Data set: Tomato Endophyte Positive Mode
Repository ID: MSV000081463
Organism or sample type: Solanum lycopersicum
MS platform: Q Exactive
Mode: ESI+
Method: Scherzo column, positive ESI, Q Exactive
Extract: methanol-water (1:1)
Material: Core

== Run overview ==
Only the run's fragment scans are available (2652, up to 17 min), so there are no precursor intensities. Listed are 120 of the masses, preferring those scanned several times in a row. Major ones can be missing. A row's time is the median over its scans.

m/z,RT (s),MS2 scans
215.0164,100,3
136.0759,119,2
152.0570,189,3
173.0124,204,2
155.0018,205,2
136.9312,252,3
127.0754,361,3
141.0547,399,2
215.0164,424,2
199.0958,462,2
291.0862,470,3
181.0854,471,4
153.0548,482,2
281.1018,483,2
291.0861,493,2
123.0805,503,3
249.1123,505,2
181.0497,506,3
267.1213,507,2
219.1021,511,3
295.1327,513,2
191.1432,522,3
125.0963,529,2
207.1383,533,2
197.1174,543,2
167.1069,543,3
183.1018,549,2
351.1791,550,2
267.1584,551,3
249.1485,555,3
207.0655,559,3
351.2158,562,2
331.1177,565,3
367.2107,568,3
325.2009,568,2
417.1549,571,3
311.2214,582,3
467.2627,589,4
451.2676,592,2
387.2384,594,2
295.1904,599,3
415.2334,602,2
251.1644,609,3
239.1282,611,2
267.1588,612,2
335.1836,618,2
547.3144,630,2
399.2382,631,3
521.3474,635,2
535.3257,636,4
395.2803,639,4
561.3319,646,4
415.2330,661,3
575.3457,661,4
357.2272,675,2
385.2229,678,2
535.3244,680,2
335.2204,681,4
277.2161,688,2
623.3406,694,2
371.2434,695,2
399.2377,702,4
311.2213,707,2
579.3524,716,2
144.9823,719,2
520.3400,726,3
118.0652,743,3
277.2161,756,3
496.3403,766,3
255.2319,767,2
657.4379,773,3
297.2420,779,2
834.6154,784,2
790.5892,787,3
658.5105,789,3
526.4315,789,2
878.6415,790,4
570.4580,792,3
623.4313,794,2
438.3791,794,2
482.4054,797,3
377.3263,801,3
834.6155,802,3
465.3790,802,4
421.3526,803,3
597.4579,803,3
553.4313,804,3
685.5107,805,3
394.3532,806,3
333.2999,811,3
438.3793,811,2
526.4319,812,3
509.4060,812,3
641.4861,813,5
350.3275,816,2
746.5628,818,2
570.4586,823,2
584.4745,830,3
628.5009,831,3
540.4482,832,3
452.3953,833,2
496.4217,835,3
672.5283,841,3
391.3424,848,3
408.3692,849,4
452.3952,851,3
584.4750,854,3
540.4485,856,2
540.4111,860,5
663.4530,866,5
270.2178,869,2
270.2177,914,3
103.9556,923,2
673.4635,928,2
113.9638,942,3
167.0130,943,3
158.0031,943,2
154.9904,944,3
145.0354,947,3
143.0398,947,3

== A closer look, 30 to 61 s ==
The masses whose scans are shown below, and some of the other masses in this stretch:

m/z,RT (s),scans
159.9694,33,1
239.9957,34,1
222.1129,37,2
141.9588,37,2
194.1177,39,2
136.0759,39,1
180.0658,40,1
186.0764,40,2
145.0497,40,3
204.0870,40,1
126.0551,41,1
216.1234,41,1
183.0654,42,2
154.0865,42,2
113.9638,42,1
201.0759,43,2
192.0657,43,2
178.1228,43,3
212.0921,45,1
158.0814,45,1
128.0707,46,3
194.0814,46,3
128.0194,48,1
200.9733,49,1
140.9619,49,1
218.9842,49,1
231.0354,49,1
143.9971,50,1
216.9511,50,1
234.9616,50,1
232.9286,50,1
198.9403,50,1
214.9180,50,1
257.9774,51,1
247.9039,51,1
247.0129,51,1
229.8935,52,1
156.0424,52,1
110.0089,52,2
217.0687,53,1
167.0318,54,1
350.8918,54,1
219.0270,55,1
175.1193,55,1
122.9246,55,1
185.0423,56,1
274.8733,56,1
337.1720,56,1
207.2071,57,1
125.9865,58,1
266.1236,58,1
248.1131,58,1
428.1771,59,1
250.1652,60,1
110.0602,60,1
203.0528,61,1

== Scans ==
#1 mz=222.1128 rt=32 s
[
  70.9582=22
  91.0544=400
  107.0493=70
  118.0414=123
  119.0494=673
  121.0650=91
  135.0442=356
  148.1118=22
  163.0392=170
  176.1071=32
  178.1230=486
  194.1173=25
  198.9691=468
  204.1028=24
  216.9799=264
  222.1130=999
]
The ion is C12H16NO3+.
Peak formulas, by exact mass:
  222.1130 C12H16NO3+ precursor
  178.1230 C11H16NO+ (CO2 lost)
  176.1071 C11H14NO+ (CH2O2 lost)
  163.0392 C9H7O3+ (C3H9N lost)
  135.0442 C8H7O2+ (C4H9NO lost)
  121.0650 C8H9O+
  119.0494 C8H7O+
  118.0414 C8H6O+•
  107.0493 C7H7O+
  91.0544 C7H7+

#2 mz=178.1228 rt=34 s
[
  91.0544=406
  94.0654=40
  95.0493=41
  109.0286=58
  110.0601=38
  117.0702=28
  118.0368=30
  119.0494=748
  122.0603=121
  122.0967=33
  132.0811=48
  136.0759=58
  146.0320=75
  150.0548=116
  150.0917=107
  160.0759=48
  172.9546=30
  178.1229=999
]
The ion is C11H16NO+.
Peak formulas, by exact mass:
  178.1229 C11H16NO+ precursor
  150.0917 C9H12NO+ (C2H4 lost)
  136.0759 C8H10NO+ (C3H6 lost)
  132.0811 C9H10N+ (C2H6O lost)
  122.0967 C8H12N+ (C3H4O lost)
  122.0603 C7H8NO+ (C4H8 lost)
  119.0494 C8H7O+ (C3H9N lost)
  110.0601 C6H8NO+ (C5H8 lost)
  95.0493 C6H7O+ (C5H9N lost)
  94.0654 C6H8N+ (C5H8O lost)
  91.0544 C7H7+ (C4H9NO lost)

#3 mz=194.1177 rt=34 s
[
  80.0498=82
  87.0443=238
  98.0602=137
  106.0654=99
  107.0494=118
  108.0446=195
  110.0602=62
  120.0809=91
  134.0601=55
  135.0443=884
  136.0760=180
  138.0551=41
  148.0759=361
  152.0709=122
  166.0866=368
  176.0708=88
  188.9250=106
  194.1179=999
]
Likely formula C11H15NO2 ([M+H]+, ion C11H16NO2+).
Ranked candidates:
  isoproterenol, CC(C)NCC(O)c1ccc(O)c(O)c1 as [M+H-H2O]+: 0.05
  2-phenyl-2-(propylamino)acetic acid, CCCNC(C(=O)O)c1ccccc1 as [M+H]+: 0.05
  2-phenyl-2-(propan-2-ylamino)acetic acid, CC(C)NC(C(=O)O)c1ccccc1 as [M+H]+: 0.03
  other: 0.87
Peak formulas, by exact mass:
  194.1179 C11H16NO2+ precursor
  166.0866 C9H12NO2+ (C2H4 lost)
  152.0709 C8H10NO2+ (C3H6 lost)
  148.0759 C9H10NO+ (C2H6O lost)
  138.0551 C7H8NO2+ (C4H8 lost)
  136.0760 C8H10NO+ (C3H6O lost)
  135.0443 C8H7O2+ (C3H9N lost)
  134.0601 C8H8NO+ (C3H8O lost)
  120.0809 C8H10N+ (C3H6O2 lost)
  110.0602 C6H8NO+ (C5H8O lost)
  108.0446 C6H6NO+ (C5H10O lost)
  107.0494 C7H7O+ (C4H9NO lost)
  106.0654 C7H8N+ (C4H8O2 lost)
  98.0602 C5H8NO+ (C6H8O lost)
  87.0443 C4H7O2+
  80.0498 C5H6N+

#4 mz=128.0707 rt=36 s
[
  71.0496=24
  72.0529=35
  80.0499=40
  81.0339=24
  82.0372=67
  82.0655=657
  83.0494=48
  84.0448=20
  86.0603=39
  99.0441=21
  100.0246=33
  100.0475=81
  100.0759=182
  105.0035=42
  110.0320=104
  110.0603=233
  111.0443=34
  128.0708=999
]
The ion is C6H10NO2+.
Peak formulas, by exact mass:
  128.0708 C6H10NO2+ precursor
  111.0443 C6H7O2+ (NH3 lost)
  110.0603 C6H8NO+ (H2O lost)
  100.0759 C5H10NO+ (CO lost)
  86.0603 C4H8NO+ (C2H2O lost)
  83.0494 C5H7O+ (CH3NO lost)
  82.0655 C5H8N+ (CH2O2 lost)
  80.0499 C5H6N+ (CH4O2 lost)

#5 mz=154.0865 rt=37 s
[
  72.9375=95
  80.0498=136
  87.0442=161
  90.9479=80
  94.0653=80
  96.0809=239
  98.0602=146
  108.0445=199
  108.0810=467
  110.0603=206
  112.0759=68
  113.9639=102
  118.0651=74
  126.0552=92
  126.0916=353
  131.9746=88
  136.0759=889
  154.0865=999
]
The ion is C8H12NO2+.
Peak formulas, by exact mass:
  154.0865 C8H12NO2+ precursor
  136.0759 C8H10NO+ (H2O lost)
  126.0916 C7H12NO+ (CO lost)
  126.0552 C6H8NO2+ (C2H4 lost)
  118.0651 C8H8N+ (2 H2O lost)
  112.0759 C6H10NO+ (C2H2O lost)
  110.0603 C6H8NO+ (C2H4O lost)
  108.0810 C7H10N+ (CH2O2 lost)
  108.0445 C6H6NO+ (C2H6O lost)
  98.0602 C5H8NO+ (C3H4O lost)
  96.0809 C6H10N+ (C2H2O2 lost)
  94.0653 C6H8N+ (C2H4O2 lost)
  87.0442 C4H7O2+ (C4H5N lost)
  80.0498 C5H6N+ (C3H6O2 lost)

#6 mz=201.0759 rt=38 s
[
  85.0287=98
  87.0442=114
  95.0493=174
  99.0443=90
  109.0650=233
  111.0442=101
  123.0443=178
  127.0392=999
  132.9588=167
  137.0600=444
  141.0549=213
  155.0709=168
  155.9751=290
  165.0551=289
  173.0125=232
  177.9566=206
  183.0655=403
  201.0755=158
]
The ion is C9H13O5+.
Peak formulas, by exact mass:
  201.0755 C9H13O5+ precursor
  183.0655 C9H11O4+ (H2O lost)
  165.0551 C9H9O3+ (2 H2O lost)
  155.0709 C8H11O3+ (CH2O2 lost)
  141.0549 C7H9O3+ (C2H4O2 lost)
  137.0600 C8H9O2+ (CH2O2 + H2O lost)
  127.0392 C6H7O3+ (C3H6O2 lost)
  123.0443 C7H7O2+ (C2H6O3 lost)
  111.0442 C6H7O2+ (C3H6O3 lost)
  109.0650 C7H9O+ (C2H4O4 lost)
  99.0443 C5H7O2+
  95.0493 C6H7O+
  87.0442 C4H7O2+
  85.0287 C4H5O2+

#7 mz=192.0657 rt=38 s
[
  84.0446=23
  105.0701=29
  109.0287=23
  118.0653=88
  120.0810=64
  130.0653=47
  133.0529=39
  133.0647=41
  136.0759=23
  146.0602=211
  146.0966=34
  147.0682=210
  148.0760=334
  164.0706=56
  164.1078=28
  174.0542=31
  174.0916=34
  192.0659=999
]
The ion is C10H10NO3+.
Peak formulas, by exact mass:
  192.0659 C10H10NO3+ precursor
  164.0706 C9H10NO2+ (CO lost)
  148.0760 C9H10NO+ (CO2 lost)
  147.0682 C9H9NO+•
  146.0602 C9H8NO+ (CH2O2 lost)
  136.0759 C8H10NO+ (C2O2 lost)
  133.0647 C9H9O+ (CHNO2 lost)
  133.0529 C8H7NO+•
  130.0653 C9H8N+ (CH2O3 lost)
  120.0810 C8H10N+ (C2O3 lost)
  118.0653 C8H8N+ (C2H2O3 lost)
  109.0287 C6H5O2+ (C4H5NO lost)
  105.0701 C8H9+ (C2HNO3 lost)
  84.0446 C4H6NO+

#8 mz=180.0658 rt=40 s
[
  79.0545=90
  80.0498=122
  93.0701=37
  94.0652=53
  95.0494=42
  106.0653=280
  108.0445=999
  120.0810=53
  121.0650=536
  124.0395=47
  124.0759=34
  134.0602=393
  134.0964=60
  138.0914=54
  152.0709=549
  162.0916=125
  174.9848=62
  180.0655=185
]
The ion is C9H10NO3+.
Ranked candidates:
  alapyridaine, CC(C(=O)[O-])[n+]1cc(O)ccc1CO as [M+H-H2O]+: 0.04
  2-[2-formyl-5-(hydroxymethyl)pyrrol-1-yl]propanoic acid, CC(C(=O)O)n1c(C=O)ccc1CO as [M+H-H2O]+ (in silico): 0.04
  CC1C(=O)OCc2ccc(C=O)n21 as [M+H]+: 0.03
  other: 0.89
Peak formulas, by exact mass:
  180.0655 C9H10NO3+ precursor
  152.0709 C8H10NO2+ (CO lost)
  134.0602 C8H8NO+ (CH2O2 lost)
  124.0395 C6H6NO2+ (C3H4O lost)
  121.0650 C8H9O+ (CHNO2 lost)
  108.0445 C6H6NO+ (C3H4O2 lost)
  106.0653 C7H8N+ (C2H2O3 lost)
  95.0494 C6H7O+ (C3H3NO2 lost)
  94.0652 C6H8N+ (C3H2O3 lost)
  80.0498 C5H6N+
  79.0545 C6H7+

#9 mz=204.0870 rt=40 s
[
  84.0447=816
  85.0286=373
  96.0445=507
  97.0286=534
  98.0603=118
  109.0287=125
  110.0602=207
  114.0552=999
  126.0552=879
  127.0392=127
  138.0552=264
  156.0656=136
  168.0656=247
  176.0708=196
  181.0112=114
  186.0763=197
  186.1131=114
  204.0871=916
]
The ion is C8H14NO5+.
Peak formulas, by exact mass:
  204.0871 C8H14NO5+ precursor
  186.0763 C8H12NO4+ (H2O lost)
  168.0656 C8H10NO3+ (2 H2O lost)
  156.0656 C7H10NO3+ (CH4O2 lost)
  138.0552 C7H8NO2+
  127.0392 C6H7O3+ (C2H7NO2 lost)
  126.0552 C6H8NO2+ (C2H6O3 lost)
  114.0552 C5H8NO2+ (C3H6O3 lost)
  110.0602 C6H8NO+ (C2H6O4 lost)
  109.0287 C6H5O2+
  98.0603 C5H8NO+
  97.0286 C5H5O2+
  96.0445 C5H6NO+
  85.0286 C4H5O2+
  84.0447 C4H6NO+

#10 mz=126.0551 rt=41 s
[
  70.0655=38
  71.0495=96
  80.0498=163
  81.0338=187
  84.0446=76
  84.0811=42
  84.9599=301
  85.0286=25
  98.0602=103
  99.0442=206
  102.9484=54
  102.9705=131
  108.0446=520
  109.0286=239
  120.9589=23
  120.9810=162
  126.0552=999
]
The ion is C6H8NO2+.
Ranked candidates for C6H7NO2 [M+H]+:
  4-Aminocatechol, Nc1ccc(O)c(O)c1: 0.09
  aminohydroquinone, Nc1cc(O)ccc1O: 0.05
  other: 0.86
Peak formulas, by exact mass:
  126.0552 C6H8NO2+ precursor
  109.0286 C6H5O2+ (NH3 lost)
  108.0446 C6H6NO+ (H2O lost)
  99.0442 C5H7O2+ (HCN lost)
  98.0602 C5H8NO+ (CO lost)
  85.0286 C4H5O2+ (C2H3N lost)
  84.0446 C4H6NO+ (C2H2O lost)
  81.0338 C5H5O+ (CH3NO lost)
  80.0498 C5H6N+ (CH2O2 lost)
  71.0495 C4H7O+ (C2HNO lost)
  70.0655 C4H8N+ (C2O2 lost)

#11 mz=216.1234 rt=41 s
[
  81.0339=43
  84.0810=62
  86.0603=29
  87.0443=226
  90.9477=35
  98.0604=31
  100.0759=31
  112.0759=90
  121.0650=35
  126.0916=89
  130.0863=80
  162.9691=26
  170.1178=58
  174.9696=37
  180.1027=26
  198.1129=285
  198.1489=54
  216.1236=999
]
Likely formula C10H17NO4 ([M+H]+, ion C10H18NO4+).
Peak formulas, by exact mass:
  216.1236 C10H18NO4+ precursor
  198.1129 C10H16NO3+ (H2O lost)
  180.1027 C10H14NO2+ (2 H2O lost)
  170.1178 C9H16NO2+ (CH2O2 lost)
  130.0863 C6H12NO2+ (C4H6O2 lost)
  126.0916 C7H12NO+ (C3H6O3 lost)
  121.0650 C8H9O+
  112.0759 C6H10NO+
  100.0759 C5H10NO+
  98.0604 C5H8NO+
  87.0443 C4H7O2+
  86.0603 C4H8NO+
  84.0810 C5H10N+
  81.0339 C5H5O+

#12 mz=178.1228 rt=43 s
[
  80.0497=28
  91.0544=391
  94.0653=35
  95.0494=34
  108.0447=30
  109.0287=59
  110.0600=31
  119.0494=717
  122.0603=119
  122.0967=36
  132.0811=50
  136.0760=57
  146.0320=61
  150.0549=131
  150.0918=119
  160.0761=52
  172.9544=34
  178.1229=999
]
The ion is C11H16NO+.
Peak formulas, by exact mass:
  178.1229 C11H16NO+ precursor
  150.0918 C9H12NO+ (C2H4 lost)
  136.0760 C8H10NO+ (C3H6 lost)
  132.0811 C9H10N+ (C2H6O lost)
  122.0967 C8H12N+ (C3H4O lost)
  122.0603 C7H8NO+ (C4H8 lost)
  119.0494 C8H7O+ (C3H9N lost)
  110.0600 C6H8NO+ (C5H8 lost)
  108.0447 C6H6NO+ (C5H10 lost)
  95.0494 C6H7O+ (C5H9N lost)
  94.0653 C6H8N+ (C5H8O lost)
  91.0544 C7H7+ (C4H9NO lost)

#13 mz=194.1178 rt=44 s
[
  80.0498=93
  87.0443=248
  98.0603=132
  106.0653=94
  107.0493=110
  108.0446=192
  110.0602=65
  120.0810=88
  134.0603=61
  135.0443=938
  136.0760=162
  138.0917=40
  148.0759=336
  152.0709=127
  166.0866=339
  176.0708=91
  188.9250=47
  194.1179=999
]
The ion is C11H16NO2+.
Peak formulas, by exact mass:
  194.1179 C11H16NO2+ precursor
  166.0866 C9H12NO2+ (C2H4 lost)
  152.0709 C8H10NO2+ (C3H6 lost)
  148.0759 C9H10NO+ (C2H6O lost)
  138.0917 C8H12NO+ (C3H4O lost)
  136.0760 C8H10NO+ (C3H6O lost)
  135.0443 C8H7O2+ (C3H9N lost)
  134.0603 C8H8NO+ (C3H8O lost)
  120.0810 C8H10N+ (C3H6O2 lost)
  110.0602 C6H8NO+ (C5H8O lost)
  108.0446 C6H6NO+ (C5H10O lost)
  107.0493 C7H7O+ (C4H9NO lost)
  106.0653 C7H8N+ (C4H8O2 lost)
  98.0603 C5H8NO+ (C6H8O lost)
  87.0443 C4H7O2+
  80.0498 C5H6N+

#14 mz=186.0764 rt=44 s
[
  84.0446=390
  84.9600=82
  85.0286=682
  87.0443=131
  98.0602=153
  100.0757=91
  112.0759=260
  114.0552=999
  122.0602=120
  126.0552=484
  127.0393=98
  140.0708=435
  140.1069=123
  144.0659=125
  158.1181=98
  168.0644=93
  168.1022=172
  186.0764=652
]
The ion is C8H12NO4+.
Peak formulas, by exact mass:
  186.0764 C8H12NO4+ precursor
  144.0659 C6H10NO3+ (C2H2O lost)
  140.0708 C7H10NO2+ (CH2O2 lost)
  127.0393 C6H7O3+ (C2H5NO lost)
  126.0552 C6H8NO2+ (C2H4O2 lost)
  122.0602 C7H8NO+ (CH2O2 + H2O lost)
  114.0552 C5H8NO2+ (C3H4O2 lost)
  112.0759 C6H10NO+ (C2H2O3 lost)
  100.0757 C5H10NO+ (C3H2O3 lost)
  98.0602 C5H8NO+ (C3H4O3 lost)
  87.0443 C4H7O2+ (C4H5NO2 lost)
  85.0286 C4H5O2+
  84.0446 C4H6NO+

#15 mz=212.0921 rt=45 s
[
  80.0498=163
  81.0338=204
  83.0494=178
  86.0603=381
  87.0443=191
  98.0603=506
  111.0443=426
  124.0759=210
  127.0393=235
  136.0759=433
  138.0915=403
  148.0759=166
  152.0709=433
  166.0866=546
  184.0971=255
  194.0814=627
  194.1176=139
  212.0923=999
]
The ion is C10H14NO4+.
Peak formulas, by exact mass:
  212.0923 C10H14NO4+ precursor
  194.0814 C10H12NO3+ (H2O lost)
  184.0971 C9H14NO3+ (CO lost)
  166.0866 C9H12NO2+ (CH2O2 lost)
  152.0709 C8H10NO2+ (C2H4O2 lost)
  148.0759 C9H10NO+ (CH2O2 + H2O lost)
  138.0915 C8H12NO+ (C2H2O3 lost)
  136.0759 C8H10NO+ (C2H4O3 lost)
  127.0393 C6H7O3+ (C4H7NO lost)
  124.0759 C7H10NO+ (C3H4O3 lost)
  111.0443 C6H7O2+
  98.0603 C5H8NO+
  87.0443 C4H7O2+
  86.0603 C4H8NO+
  83.0494 C5H7O+
  81.0338 C5H5O+
  80.0498 C5H6N+

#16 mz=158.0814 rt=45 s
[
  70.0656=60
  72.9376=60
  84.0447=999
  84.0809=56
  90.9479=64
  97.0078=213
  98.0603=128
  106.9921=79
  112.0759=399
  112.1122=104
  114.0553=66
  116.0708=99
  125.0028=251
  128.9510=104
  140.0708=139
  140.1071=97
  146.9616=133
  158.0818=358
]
The ion is C7H12NO3+.
Peak formulas, by exact mass:
  158.0818 C7H12NO3+ precursor
  140.0708 C7H10NO2+ (H2O lost)
  116.0708 C5H10NO2+ (C2H2O lost)
  114.0553 C5H8NO2+ (C2H4O lost)
  112.0759 C6H10NO+ (CH2O2 lost)
  98.0603 C5H8NO+ (C2H4O2 lost)
  84.0809 C5H10N+ (C2H2O3 lost)
  84.0447 C4H6NO+ (C3H6O2 lost)
  70.0656 C4H8N+ (C3H4O3 lost)

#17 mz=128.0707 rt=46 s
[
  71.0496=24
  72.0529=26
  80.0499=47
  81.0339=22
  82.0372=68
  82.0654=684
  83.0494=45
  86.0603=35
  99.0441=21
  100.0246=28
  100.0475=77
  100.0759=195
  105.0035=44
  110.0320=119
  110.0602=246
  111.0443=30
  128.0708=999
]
The ion is C6H10NO2+.
Peak formulas, by exact mass:
  128.0708 C6H10NO2+ precursor
  111.0443 C6H7O2+ (NH3 lost)
  110.0602 C6H8NO+ (H2O lost)
  100.0759 C5H10NO+ (CO lost)
  86.0603 C4H8NO+ (C2H2O lost)
  83.0494 C5H7O+ (CH3NO lost)
  82.0654 C5H8N+ (CH2O2 lost)
  80.0499 C5H6N+ (CH4O2 lost)

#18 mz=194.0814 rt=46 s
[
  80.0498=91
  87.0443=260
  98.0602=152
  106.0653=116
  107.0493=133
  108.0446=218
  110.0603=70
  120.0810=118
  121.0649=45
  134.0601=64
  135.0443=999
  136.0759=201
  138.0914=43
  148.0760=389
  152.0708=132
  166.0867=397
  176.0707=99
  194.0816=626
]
The ion is C10H12NO3+.
Peak formulas, by exact mass:
  194.0816 C10H12NO3+ precursor
  176.0707 C10H10NO2+ (H2O lost)
  166.0867 C9H12NO2+ (CO lost)
  152.0708 C8H10NO2+ (C2H2O lost)
  148.0760 C9H10NO+ (CH2O2 lost)
  138.0914 C8H12NO+ (C2O2 lost)
  136.0759 C8H10NO+ (C2H2O2 lost)
  135.0443 C8H7O2+ (C2H5NO lost)
  134.0601 C8H8NO+ (C2H4O2 lost)
  121.0649 C8H9O+ (C2H3NO2 lost)
  120.0810 C8H10N+ (C2H2O3 lost)
  110.0603 C6H8NO+ (C4H4O2 lost)
  108.0446 C6H6NO+ (C4H6O2 lost)
  107.0493 C7H7O+ (C3H5NO2 lost)
  106.0653 C7H8N+ (C3H4O3 lost)
  98.0602 C5H8NO+ (C5H4O2 lost)
  87.0443 C4H7O2+
  80.0498 C5H6N+

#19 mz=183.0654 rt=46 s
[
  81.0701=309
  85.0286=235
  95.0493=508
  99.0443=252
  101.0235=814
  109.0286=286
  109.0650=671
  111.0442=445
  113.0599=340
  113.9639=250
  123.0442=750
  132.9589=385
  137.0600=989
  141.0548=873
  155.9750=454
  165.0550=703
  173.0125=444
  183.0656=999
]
The ion is C9H11O4+.
Peak formulas, by exact mass:
  183.0656 C9H11O4+ precursor
  165.0550 C9H9O3+ (H2O lost)
  141.0548 C7H9O3+ (C2H2O lost)
  137.0600 C8H9O2+ (CH2O2 lost)
  123.0442 C7H7O2+ (C2H4O2 lost)
  113.0599 C6H9O2+ (C3H2O2 lost)
  111.0442 C6H7O2+ (C3H4O2 lost)
  109.0650 C7H9O+ (C2H2O3 lost)
  109.0286 C6H5O2+ (C3H6O2 lost)
  101.0235 C4H5O3+ (C5H6O lost)
  99.0443 C5H7O2+ (C4H4O2 lost)
  95.0493 C6H7O+ (C3H4O3 lost)
  85.0286 C4H5O2+ (C5H6O2 lost)
  81.0701 C6H9+

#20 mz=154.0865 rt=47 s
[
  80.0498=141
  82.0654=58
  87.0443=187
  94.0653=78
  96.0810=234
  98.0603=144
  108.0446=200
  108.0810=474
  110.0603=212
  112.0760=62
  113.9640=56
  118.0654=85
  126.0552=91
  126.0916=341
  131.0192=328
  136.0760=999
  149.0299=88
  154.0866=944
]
The ion is C8H12NO2+.
Peak formulas, by exact mass:
  154.0866 C8H12NO2+ precursor
  136.0760 C8H10NO+ (H2O lost)
  126.0916 C7H12NO+ (CO lost)
  126.0552 C6H8NO2+ (C2H4 lost)
  118.0654 C8H8N+ (2 H2O lost)
  112.0760 C6H10NO+ (C2H2O lost)
  110.0603 C6H8NO+ (C2H4O lost)
  108.0810 C7H10N+ (CH2O2 lost)
  108.0446 C6H6NO+ (C2H6O lost)
  98.0603 C5H8NO+ (C3H4O lost)
  96.0810 C6H10N+ (C2H2O2 lost)
  94.0653 C6H8N+ (C2H4O2 lost)
  87.0443 C4H7O2+ (C4H5N lost)
  82.0654 C5H8N+ (C3H4O2 lost)
  80.0498 C5H6N+ (C3H6O2 lost)

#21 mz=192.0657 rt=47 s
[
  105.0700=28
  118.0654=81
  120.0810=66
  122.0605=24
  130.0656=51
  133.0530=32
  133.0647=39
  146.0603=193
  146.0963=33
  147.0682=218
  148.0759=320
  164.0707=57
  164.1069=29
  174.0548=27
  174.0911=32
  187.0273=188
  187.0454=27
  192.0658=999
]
Likely formula C10H9NO3 ([M+H]+, ion C10H10NO3+).
Peak formulas, by exact mass:
  192.0658 C10H10NO3+ precursor
  174.0548 C10H8NO2+ (H2O lost)
  164.0707 C9H10NO2+ (CO lost)
  148.0759 C9H10NO+ (CO2 lost)
  147.0682 C9H9NO+•
  146.0603 C9H8NO+ (CH2O2 lost)
  133.0647 C9H9O+ (CHNO2 lost)
  133.0530 C8H7NO+•
  130.0656 C9H8N+ (CH2O3 lost)
  122.0605 C7H8NO+ (C3H2O2 lost)
  120.0810 C8H10N+ (C2O3 lost)
  118.0654 C8H8N+ (C2H2O3 lost)
  105.0700 C8H9+ (C2HNO3 lost)

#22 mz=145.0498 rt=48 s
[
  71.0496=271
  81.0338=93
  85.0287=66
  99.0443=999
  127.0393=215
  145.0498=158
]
The ion is C6H9O4+.
Peak formulas, by exact mass:
  145.0498 C6H9O4+ precursor
  127.0393 C6H7O3+ (H2O lost)
  99.0443 C5H7O2+ (CH2O2 lost)
  85.0287 C4H5O2+ (C2H4O2 lost)
  81.0338 C5H5O+ (CH2O2 + H2O lost)
  71.0496 C4H7O+ (C2H2O3 lost)

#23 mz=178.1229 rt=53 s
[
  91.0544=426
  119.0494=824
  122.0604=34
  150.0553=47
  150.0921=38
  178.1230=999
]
The ion is C11H16NO+.
Peak formulas, by exact mass:
  178.1230 C11H16NO+ precursor
  150.0921 C9H12NO+ (C2H4 lost)
  122.0604 C7H8NO+ (C4H8 lost)
  119.0494 C8H7O+ (C3H9N lost)
  91.0544 C7H7+ (C4H9NO lost)

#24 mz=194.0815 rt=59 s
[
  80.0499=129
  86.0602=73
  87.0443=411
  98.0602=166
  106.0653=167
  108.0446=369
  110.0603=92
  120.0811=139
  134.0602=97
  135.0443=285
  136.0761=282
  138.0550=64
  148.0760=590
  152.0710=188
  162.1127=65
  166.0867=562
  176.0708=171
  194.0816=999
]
The ion is C10H12NO3+.
Peak formulas, by exact mass:
  194.0816 C10H12NO3+ precursor
  176.0708 C10H10NO2+ (H2O lost)
  166.0867 C9H12NO2+ (CO lost)
  152.0710 C8H10NO2+ (C2H2O lost)
  148.0760 C9H10NO+ (CH2O2 lost)
  138.0550 C7H8NO2+ (C3H4O lost)
  136.0761 C8H10NO+ (C2H2O2 lost)
  135.0443 C8H7O2+ (C2H5NO lost)
  134.0602 C8H8NO+ (C2H4O2 lost)
  120.0811 C8H10N+ (C2H2O3 lost)
  110.0603 C6H8NO+ (C4H4O2 lost)
  108.0446 C6H6NO+ (C4H6O2 lost)
  106.0653 C7H8N+ (C3H4O3 lost)
  98.0602 C5H8NO+ (C5H4O2 lost)
  87.0443 C4H7O2+
  86.0602 C4H8NO+
  80.0499 C5H6N+

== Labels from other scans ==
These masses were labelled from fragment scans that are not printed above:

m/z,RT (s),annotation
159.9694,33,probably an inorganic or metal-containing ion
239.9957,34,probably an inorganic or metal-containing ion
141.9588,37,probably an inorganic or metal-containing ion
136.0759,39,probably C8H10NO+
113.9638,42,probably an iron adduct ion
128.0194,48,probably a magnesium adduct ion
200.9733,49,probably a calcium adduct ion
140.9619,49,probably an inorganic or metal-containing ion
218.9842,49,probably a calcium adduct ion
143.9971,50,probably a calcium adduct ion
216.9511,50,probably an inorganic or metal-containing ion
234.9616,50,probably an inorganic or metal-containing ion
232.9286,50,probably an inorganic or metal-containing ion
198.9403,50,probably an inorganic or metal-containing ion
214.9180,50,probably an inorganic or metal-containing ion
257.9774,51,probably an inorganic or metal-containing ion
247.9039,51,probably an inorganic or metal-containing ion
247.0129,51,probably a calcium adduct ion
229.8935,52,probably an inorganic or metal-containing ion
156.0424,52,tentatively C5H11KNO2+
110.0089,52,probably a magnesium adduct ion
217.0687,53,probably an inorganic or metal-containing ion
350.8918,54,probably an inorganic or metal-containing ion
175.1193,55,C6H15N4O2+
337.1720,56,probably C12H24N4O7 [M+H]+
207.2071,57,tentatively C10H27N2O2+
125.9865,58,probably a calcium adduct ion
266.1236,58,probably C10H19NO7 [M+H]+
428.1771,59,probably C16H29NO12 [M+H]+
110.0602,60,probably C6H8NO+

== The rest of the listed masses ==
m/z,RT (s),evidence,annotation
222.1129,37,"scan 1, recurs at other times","C12H16NO3+ (perhaps background, or a peak's tail)"
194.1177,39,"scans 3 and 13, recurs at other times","probably C11H15NO2 [M+H]+ (perhaps background, or a peak's tail)"
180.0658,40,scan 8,C9H10NO3+
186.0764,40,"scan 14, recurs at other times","C8H12NO4+ (perhaps background, or a peak's tail)"
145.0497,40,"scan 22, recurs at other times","C6H9O4+ (perhaps background, or a peak's tail)"
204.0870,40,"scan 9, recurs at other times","C8H14NO5+ (perhaps background, or a peak's tail)"
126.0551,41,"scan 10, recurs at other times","C6H8NO2+ (perhaps background, or a peak's tail)"
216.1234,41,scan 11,probably C10H17NO4 [M+H]+
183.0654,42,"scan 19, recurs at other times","C9H11O4+ (perhaps background, or a peak's tail)"
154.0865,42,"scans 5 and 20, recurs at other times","C8H12NO2+ (perhaps background, or a peak's tail)"
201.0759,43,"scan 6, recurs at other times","C9H13O5+ (perhaps background, or a peak's tail)"
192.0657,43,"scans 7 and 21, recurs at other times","probably C10H9NO3 [M+H]+ (perhaps background, or a peak's tail)"
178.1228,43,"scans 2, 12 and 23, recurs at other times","C11H16NO+ (perhaps background, or a peak's tail)"
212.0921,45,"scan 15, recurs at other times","C10H14NO4+ (perhaps background, or a peak's tail)"
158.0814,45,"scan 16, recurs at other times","C7H12NO3+ (perhaps background, or a peak's tail)"
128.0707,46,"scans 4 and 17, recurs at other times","C6H10NO2+ (perhaps background, or a peak's tail)"
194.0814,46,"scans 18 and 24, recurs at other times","C10H12NO3+ (perhaps background, or a peak's tail)"
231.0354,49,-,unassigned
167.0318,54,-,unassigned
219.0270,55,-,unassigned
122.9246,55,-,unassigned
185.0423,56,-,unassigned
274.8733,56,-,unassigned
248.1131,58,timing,probably [M+H-H2O]+ of the molecule that gives 266.1236 (C10H19NO7)
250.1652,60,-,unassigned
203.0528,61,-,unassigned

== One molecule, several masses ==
- At 58 s, 2 masses probably come from one molecule, C10H19NO7: 266.1236 [M+H]+ and 248.1131 [M+H-H2O]+.